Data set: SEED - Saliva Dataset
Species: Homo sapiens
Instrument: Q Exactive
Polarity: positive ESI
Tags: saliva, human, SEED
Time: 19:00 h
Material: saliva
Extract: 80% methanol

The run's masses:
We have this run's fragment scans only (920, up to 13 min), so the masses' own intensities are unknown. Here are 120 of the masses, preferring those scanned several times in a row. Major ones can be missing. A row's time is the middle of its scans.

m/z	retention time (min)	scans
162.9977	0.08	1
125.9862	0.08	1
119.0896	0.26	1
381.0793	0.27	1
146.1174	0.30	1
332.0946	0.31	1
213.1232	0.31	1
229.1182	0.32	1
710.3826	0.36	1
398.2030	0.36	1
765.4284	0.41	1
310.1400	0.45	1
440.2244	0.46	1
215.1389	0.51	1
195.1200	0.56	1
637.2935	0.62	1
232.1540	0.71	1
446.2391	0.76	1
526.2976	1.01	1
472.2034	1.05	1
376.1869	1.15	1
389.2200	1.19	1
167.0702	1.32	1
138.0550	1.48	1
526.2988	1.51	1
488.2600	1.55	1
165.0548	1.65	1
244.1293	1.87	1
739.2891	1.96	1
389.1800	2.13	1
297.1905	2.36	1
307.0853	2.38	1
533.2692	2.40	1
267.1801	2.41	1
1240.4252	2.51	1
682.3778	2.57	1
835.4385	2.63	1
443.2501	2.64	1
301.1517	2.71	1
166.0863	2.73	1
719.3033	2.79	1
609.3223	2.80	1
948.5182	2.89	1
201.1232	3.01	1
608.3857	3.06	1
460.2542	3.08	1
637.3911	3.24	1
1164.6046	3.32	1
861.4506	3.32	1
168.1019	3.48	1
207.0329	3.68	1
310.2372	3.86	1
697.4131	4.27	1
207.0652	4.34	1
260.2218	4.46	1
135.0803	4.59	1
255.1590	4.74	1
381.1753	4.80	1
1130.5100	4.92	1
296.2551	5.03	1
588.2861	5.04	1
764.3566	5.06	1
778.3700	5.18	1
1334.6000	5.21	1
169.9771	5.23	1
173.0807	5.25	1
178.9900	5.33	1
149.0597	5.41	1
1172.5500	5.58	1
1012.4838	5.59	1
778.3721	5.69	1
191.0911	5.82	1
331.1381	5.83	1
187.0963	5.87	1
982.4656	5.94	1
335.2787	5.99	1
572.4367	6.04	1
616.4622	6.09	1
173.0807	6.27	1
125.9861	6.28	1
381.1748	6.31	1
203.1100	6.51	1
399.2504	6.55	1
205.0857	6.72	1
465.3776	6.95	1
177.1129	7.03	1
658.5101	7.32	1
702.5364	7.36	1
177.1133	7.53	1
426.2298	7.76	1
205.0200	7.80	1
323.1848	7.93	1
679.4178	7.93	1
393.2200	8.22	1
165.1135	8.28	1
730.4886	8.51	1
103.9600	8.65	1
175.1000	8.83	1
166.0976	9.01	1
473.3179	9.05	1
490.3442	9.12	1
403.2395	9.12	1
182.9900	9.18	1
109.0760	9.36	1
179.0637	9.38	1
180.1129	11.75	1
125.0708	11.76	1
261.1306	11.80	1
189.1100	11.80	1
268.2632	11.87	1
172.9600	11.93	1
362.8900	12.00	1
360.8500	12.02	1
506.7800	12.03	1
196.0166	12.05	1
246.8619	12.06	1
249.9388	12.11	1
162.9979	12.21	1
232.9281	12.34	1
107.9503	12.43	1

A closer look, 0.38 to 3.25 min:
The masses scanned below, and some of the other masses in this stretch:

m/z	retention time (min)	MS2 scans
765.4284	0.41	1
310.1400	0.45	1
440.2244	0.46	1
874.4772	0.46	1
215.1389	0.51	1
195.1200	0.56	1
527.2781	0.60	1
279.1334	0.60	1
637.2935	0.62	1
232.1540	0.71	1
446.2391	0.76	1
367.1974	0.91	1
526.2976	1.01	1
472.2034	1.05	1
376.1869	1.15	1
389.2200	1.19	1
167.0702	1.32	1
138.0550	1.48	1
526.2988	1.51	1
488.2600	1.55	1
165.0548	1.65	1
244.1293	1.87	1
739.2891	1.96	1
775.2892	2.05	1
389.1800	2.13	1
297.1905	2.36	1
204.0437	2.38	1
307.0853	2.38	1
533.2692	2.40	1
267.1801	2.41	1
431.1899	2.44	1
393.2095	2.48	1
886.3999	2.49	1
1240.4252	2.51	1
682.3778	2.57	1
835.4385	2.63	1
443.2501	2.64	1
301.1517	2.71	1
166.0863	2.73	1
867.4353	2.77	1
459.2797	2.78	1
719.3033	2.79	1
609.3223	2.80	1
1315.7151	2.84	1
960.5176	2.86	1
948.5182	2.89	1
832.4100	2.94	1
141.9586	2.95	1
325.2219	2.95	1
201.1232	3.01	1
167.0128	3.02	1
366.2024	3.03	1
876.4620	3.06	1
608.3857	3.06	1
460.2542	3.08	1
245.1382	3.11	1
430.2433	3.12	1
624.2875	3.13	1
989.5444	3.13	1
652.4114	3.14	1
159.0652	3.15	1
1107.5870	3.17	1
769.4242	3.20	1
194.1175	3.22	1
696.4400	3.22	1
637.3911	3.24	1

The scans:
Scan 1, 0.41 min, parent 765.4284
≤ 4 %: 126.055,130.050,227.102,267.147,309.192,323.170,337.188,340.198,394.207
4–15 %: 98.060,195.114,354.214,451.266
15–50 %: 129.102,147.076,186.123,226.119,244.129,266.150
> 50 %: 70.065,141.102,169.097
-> By mass alone: 169.097 C8H13N2O2+, 147.076 C5H11N2O3+, 141.102 C7H13N2O+, 129.102 C6H13N2O+, 98.060 C5H8NO+, 70.065 C4H8N+. Possible markers: 70.065 (proline immonium). No confident formula. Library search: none.

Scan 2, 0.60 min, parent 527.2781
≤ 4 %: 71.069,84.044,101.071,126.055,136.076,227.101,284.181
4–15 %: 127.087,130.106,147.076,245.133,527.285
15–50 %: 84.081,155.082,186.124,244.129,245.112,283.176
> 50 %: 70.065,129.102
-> By mass alone: 155.082 C7H11N2O2+, 147.076 C5H11N2O3+, 129.102 C6H13N2O+, 127.087 C6H11N2O+, 84.081 C5H10N+, 70.065 C4H8N+. Possible markers: 84.081 (lysine or pipecolate immonium), 70.065 (proline immonium). No confident formula. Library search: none.

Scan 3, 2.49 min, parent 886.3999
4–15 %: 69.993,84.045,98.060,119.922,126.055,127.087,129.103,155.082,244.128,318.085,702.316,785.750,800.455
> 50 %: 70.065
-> By mass alone: 155.082 C7H11N2O2+, 129.103 C6H13N2O+, 127.087 C6H11N2O+, 126.055 C6H8NO2+, 98.060 C5H8NO+, 84.045 C4H6NO+, 70.065 C4H8N+. Possible markers: 70.065 (proline immonium). No confident formula. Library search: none.

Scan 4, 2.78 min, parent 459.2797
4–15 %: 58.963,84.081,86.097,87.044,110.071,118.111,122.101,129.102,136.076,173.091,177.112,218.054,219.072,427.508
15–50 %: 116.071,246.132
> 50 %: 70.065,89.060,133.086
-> By mass alone: 173.091 C7H13N2O3+, 136.076 C8H10NO+, 133.086 C6H13O3+, 116.071 C5H10NO2+, 110.071 C5H8N3+, 89.060 C4H9O2+, 87.044 C4H7O2+, 86.097 C5H12N+, 84.081 C5H10N+, 70.065 C4H8N+. Possible markers: 133.086 (polyethylene glycol unit), 89.060 (polyethylene glycol unit), 70.065 (proline immonium). No confident formula. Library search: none.

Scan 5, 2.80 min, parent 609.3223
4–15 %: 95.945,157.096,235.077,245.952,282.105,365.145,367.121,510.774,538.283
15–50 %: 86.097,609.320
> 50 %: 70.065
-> Best ion formula, uncertain: C28H45N6O9+. This ion alone may not settle the call. Confidence 0.67.
Assigned peaks: m/z 70.065 C4H8N+; m/z 86.097 C5H12N+; m/z 282.105 C7H16N5O7+; m/z 365.145 C16H21N4O6+; m/z 367.121 C10H19N6O9+; m/z 609.320 C28H45N6O9+ precursor

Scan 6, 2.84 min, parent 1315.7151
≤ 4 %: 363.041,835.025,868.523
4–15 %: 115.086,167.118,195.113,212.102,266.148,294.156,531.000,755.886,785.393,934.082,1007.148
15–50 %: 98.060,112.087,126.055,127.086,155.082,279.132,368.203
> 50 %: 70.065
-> By mass alone: 167.118 C9H15N2O+, 155.082 C7H11N2O2+, 126.055 C6H8NO2+, 115.086 C5H11N2O+, 112.087 C5H10N3+, 98.060 C5H8NO+, 70.065 C4H8N+. Possible markers: 70.065 (proline immonium). No confident formula. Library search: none.

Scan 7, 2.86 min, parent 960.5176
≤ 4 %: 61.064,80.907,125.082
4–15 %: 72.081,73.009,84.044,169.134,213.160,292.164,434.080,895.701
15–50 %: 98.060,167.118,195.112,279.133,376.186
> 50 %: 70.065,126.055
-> Best ion formula, uncertain: C49H70N9O11+. Confidence 0.58.
Assigned peaks: m/z 70.065 C4H8N+; m/z 72.081 C4H10N+; m/z 84.044 C4H6NO+; m/z 98.060 C5H8NO+; m/z 126.055 C6H8NO2+; m/z 167.118 C9H15N2O+; m/z 169.134 C9H17N2O+; m/z 195.112 C10H15N2O2+; m/z 213.160 C11H21N2O2+; m/z 279.133 C14H19N2O4+; m/z 292.164 C11H18N9O+

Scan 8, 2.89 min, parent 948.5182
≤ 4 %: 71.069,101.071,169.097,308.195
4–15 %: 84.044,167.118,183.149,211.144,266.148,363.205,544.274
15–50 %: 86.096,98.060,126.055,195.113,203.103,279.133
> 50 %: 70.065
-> By mass alone: 167.118 C9H15N2O+, 126.055 C6H8NO2+, 98.060 C5H8NO+, 86.096 C5H12N+, 84.044 C4H6NO+, 70.065 C4H8N+. Possible markers: 86.096 (leucine or isoleucine immonium), 70.065 (proline immonium). No confident formula. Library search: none.

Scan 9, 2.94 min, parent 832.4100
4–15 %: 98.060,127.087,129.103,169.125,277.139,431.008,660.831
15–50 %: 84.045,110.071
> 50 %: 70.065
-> By mass alone: 127.087 C6H11N2O+, 98.060 C5H8NO+, 84.045 C4H6NO+, 70.065 C4H8N+. Possible markers: 84.045 (glutamate or glutamine fragment), 70.065 (proline immonium). No confident formula. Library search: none.

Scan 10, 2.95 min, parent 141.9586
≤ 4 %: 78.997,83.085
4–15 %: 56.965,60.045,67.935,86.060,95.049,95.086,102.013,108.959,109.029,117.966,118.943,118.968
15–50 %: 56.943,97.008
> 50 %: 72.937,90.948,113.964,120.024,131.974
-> Likely inorganic or metal-containing ion. Confidence 0.80.

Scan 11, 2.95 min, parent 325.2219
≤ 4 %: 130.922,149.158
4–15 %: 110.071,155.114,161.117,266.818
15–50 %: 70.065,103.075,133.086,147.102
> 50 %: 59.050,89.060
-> By mass alone: 147.102 C7H15O3+, 133.086 C6H13O3+, 110.071 C5H8N3+, 103.075 C5H11O2+, 89.060 C4H9O2+, 70.065 C4H8N+, 59.050 C3H7O+. Possible markers: 133.086 (polyethylene glycol unit), 89.060 (polyethylene glycol unit), 70.065 (proline immonium). No confident formula. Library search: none.

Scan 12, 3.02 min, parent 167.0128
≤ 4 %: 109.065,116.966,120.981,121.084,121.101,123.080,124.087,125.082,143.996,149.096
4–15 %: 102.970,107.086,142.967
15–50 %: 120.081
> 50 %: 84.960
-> Probably not a sample metabolite as such: calcium adduct ion, CaC5H7N2O2+. Confidence 0.86.

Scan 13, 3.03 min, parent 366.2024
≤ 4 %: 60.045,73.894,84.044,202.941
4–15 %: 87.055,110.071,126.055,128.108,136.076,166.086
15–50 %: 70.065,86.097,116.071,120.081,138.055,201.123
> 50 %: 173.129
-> Likely formula C18H27N3O5 ([M+H]+, ion C18H28N3O5+). Confidence 0.95. Likely class: Polypeptides.
Assigned peaks: m/z 70.065 C4H8N+; m/z 86.097 C5H12N+; m/z 87.055 C3H7N2O+; m/z 110.071 C5H8N3+; m/z 116.071 C5H10NO2+; m/z 120.081 C8H10N+; m/z 126.055 C6H8NO2+; m/z 128.108 C7H14NO+; m/z 136.076 C8H10NO+; m/z 138.055 C7H8NO2+; m/z 166.086 C9H12NO2+; m/z 173.129 C8H17N2O2+; m/z 201.123 C9H17N2O3+
Ranked candidates for C18H27N3O5 [M+H]+: Ser-Ile-Phe, CCC(C)C(NC(=O)C(N)CO)C(=O)NC(Cc1ccccc1)C(=O)O (0.23); Ser-Leu-Phe, CC(C)CC(NC(=O)C(N)CO)C(=O)NC(Cc1ccccc1)C(=O)O (0.13); something else (0.64)

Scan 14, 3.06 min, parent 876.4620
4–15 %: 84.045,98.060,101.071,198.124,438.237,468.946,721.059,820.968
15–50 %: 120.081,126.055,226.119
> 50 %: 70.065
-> Best ion formula, uncertain: C44H62N9O10+. Confidence 0.66.
Assigned peaks: m/z 70.065 C4H8N+; m/z 84.045 C4H6NO+; m/z 98.060 C5H8NO+; m/z 101.071 C4H9N2O+; m/z 120.081 C8H10N+; m/z 126.055 C6H8NO2+; m/z 198.124 C9H16N3O2+; m/z 226.119 C10H16N3O3+

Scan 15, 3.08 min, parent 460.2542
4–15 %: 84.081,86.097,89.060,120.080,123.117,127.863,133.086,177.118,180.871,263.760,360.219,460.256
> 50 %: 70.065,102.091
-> Candidate ion formulas, none certain: C22H38NO9+, score 0.79. Under C22H38NO9+: peaks explained: 133.086 C6H13O3+, 123.117 C9H15+, 89.060 C4H9O2+. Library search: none.

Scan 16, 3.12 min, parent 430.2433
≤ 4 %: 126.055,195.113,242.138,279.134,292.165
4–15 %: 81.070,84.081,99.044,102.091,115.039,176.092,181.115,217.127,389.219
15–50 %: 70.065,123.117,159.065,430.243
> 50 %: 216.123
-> [M+H]+ of C21H35NO8, probably COC(=O)CCC(=O)OCCN1C(C)(C)CC(OC(=O)CCC(=O)OC)CC1(C)C. Confidence 0.76. Likely class: Carboxylic acids and derivatives.
Assigned peaks: m/z 70.065 C4H8N+; m/z 81.070 C6H9+; m/z 84.081 C5H10N+ tetrahydropyridinium (piperidine type); m/z 99.044 C5H7O2+; m/z 102.091 C5H12NO+; m/z 115.039 C5H7O3+ (piece *C(=O)CCC(=O)OC); m/z 123.117 C9H15+; m/z 159.065 C7H11O4+ (piece *CCOC(=O)CCC(=O)OC); m/z 176.092 C7H14NO4+; m/z 216.123 C10H18NO4+; m/z 430.243 C21H36NO8+ precursor
Ranked candidates for C21H35NO8 [M+H]+: COC(=O)CCC(=O)OCCN1C(C)(C)CC(OC(=O)CCC(=O)OC)CC1(C)C (0.76); something else (0.24)

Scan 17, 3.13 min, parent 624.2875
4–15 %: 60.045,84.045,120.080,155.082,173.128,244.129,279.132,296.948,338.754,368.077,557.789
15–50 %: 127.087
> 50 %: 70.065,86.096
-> Likely formula C28H41N5O11 ([M+H]+, ion C28H42N5O11+). A better scan would help confirm this. Confidence 0.87.
Assigned peaks: m/z 60.045 C2H6NO+; m/z 70.065 C4H8N+; m/z 84.045 C4H6NO+; m/z 86.096 C5H12N+; m/z 120.080 C8H10N+; m/z 127.087 C6H11N2O+; m/z 155.082 C7H11N2O2+; m/z 173.128 C8H17N2O2+; m/z 244.129 C10H18N3O4+

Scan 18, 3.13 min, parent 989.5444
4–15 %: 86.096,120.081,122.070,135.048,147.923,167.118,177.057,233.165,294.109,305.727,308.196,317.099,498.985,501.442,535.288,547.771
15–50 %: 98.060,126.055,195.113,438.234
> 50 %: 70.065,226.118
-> Best ion formula, uncertain: C50H73N10O11+. Confidence 0.58.
Assigned peaks: m/z 70.065 C4H8N+; m/z 86.096 C5H12N+; m/z 98.060 C5H8NO+; m/z 120.081 C8H10N+; m/z 126.055 C6H8NO2+; m/z 167.118 C9H15N2O+; m/z 195.113 C10H15N2O2+; m/z 226.118 C10H16N3O3+; m/z 233.165 C14H21N2O+; m/z 308.196 C16H26N3O3+; m/z 501.442 C32H57N2O2+

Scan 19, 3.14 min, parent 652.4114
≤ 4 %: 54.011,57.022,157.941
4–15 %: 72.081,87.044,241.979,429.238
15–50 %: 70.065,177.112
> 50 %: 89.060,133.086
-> Best ion formula, uncertain: C28H62NO15+. Confidence 0.90. Likely class: Organooxygen compounds.
Assigned peaks: m/z 87.044 C4H7O2+; m/z 89.060 C4H9O2+; m/z 133.086 C6H13O3+; m/z 177.112 C8H17O4+; m/z 241.979 C4H4NO11+

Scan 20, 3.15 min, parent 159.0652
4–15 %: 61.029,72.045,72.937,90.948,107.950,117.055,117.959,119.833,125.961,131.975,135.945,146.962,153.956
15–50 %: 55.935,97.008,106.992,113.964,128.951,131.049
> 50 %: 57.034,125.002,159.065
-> Best ion formula, uncertain: C7H11O4+. A better scan would help confirm this.

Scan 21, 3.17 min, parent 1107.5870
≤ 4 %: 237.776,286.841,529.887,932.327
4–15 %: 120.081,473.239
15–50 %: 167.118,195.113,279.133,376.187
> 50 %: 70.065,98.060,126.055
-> By mass alone: 167.118 C9H15N2O+, 126.055 C6H8NO2+, 120.081 C8H10N+, 98.060 C5H8NO+, 70.065 C4H8N+. Possible markers: 70.065 (proline immonium). No confident formula. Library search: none.

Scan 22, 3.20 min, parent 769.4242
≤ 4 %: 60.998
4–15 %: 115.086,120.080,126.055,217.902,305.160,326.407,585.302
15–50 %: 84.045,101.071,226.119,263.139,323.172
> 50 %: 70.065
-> Likely formula C38H56N8O9 ([M+H]+, ion C38H57N8O9+). Confidence 0.82. Likely class: Carboxylic acids and derivatives.
Assigned peaks: m/z 70.065 C4H8N+; m/z 84.045 C4H6NO+; m/z 101.071 C4H9N2O+; m/z 115.086 C5H11N2O+; m/z 120.080 C8H10N+; m/z 126.055 C6H8NO2+; m/z 226.119 C10H16N3O3+; m/z 263.139 C14H19N2O3+; m/z 585.302 C29H41N6O7+

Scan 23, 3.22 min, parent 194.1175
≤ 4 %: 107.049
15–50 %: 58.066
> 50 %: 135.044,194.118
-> [M]+ of C11H16NO2; best candidate, uncertain: (4-carboxyphenyl)methyl-trimethylazanium, C[N+](C)(C)Cc1ccc(C(=O)O)cc1. Confidence 0.58.
Assigned peaks: m/z 58.066 C3H8N+; m/z 135.044 C8H7O2+ (C3H9N lost); m/z 194.118 C11H16NO2+ precursor
Ranked candidates for C11H16NO2 [M]+: (4-carboxyphenyl)methyl-trimethylazanium, C[N+](C)(C)Cc1ccc(C(=O)O)cc1 (0.58); (3-carboxyphenyl)methyl-trimethylazanium, C[N+](C)(C)Cc1cccc(C(=O)O)c1 (0.06); something else (0.36)

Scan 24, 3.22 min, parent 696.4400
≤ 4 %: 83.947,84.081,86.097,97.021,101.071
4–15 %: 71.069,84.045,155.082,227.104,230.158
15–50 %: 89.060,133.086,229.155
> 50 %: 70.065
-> Best ion formula, uncertain: C30H66NO16+. A better scan would help confirm this. Confidence 0.75.
Assigned peaks: m/z 89.060 C4H9O2+; m/z 133.086 C6H13O3+

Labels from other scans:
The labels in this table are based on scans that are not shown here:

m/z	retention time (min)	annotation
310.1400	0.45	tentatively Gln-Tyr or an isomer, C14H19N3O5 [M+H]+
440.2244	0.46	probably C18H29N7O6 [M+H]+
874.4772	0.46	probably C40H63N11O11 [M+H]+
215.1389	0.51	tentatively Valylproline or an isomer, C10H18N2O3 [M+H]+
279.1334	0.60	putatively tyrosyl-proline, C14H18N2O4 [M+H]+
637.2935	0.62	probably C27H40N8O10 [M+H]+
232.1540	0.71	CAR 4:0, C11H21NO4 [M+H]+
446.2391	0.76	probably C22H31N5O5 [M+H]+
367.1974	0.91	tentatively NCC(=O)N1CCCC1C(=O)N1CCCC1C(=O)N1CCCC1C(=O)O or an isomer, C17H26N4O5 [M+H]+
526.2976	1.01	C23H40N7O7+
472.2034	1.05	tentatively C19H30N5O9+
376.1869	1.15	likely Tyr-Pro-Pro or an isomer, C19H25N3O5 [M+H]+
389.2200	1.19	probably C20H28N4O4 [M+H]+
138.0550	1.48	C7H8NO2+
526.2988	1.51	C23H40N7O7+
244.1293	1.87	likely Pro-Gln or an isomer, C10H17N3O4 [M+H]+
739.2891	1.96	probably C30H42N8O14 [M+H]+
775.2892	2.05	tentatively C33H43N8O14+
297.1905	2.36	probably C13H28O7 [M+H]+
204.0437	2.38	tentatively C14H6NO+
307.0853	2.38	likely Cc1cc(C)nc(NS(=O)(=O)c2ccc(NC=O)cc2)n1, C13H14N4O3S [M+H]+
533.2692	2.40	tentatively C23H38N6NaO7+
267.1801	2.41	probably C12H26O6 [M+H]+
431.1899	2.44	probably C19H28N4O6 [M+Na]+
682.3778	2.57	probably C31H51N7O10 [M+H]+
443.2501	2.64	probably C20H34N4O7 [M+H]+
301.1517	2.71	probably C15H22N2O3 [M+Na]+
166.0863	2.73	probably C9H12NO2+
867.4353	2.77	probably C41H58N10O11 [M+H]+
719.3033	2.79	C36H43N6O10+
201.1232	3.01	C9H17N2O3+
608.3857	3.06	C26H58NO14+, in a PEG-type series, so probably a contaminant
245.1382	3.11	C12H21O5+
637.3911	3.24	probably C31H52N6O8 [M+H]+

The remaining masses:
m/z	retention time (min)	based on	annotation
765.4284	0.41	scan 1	unlabelled
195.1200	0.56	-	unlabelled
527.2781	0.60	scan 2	unlabelled
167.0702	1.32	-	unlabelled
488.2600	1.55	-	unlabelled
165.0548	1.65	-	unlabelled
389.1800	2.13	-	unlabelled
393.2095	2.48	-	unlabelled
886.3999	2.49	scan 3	unlabelled
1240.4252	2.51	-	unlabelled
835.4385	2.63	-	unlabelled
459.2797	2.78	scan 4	unlabelled
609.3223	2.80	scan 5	tentatively C28H45N6O9+
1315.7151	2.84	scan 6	unlabelled
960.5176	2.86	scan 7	tentatively C49H70N9O11+
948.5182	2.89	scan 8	unlabelled
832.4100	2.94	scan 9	unlabelled
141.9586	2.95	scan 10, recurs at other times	probably an inorganic or metal-containing ion (perhaps background, or a peak's tail)
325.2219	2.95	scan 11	unlabelled
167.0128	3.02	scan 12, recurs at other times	probably a calcium adduct ion (perhaps background, or a peak's tail)
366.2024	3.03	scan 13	probably C18H27N3O5 [M+H]+
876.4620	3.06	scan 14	tentatively C44H62N9O10+
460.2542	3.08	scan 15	unlabelled
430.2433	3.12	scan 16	likely COC(=O)CCC(=O)OCCN1C(C)(C)CC(OC(=O)CCC(=O)OC)CC1(C)C, C21H35NO8 [M+H]+, usually a lab contaminant
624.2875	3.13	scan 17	probably C28H41N5O11 [M+H]+
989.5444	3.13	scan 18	tentatively C50H73N10O11+
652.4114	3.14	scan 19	tentatively C28H62NO15+, in a PEG-type series, so probably a contaminant
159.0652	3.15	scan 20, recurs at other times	tentatively C7H11O4+ (perhaps background, or a peak's tail)
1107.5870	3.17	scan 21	unlabelled
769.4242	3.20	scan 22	probably C38H56N8O9 [M+H]+
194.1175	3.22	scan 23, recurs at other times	tentatively (4-carboxyphenyl)methyl-trimethylazanium, C11H16NO2 [M]+, usually a lab contaminant (perhaps background, or a peak's tail)
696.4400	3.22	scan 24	tentatively C30H66NO16+, in a PEG-type series, so probably a contaminant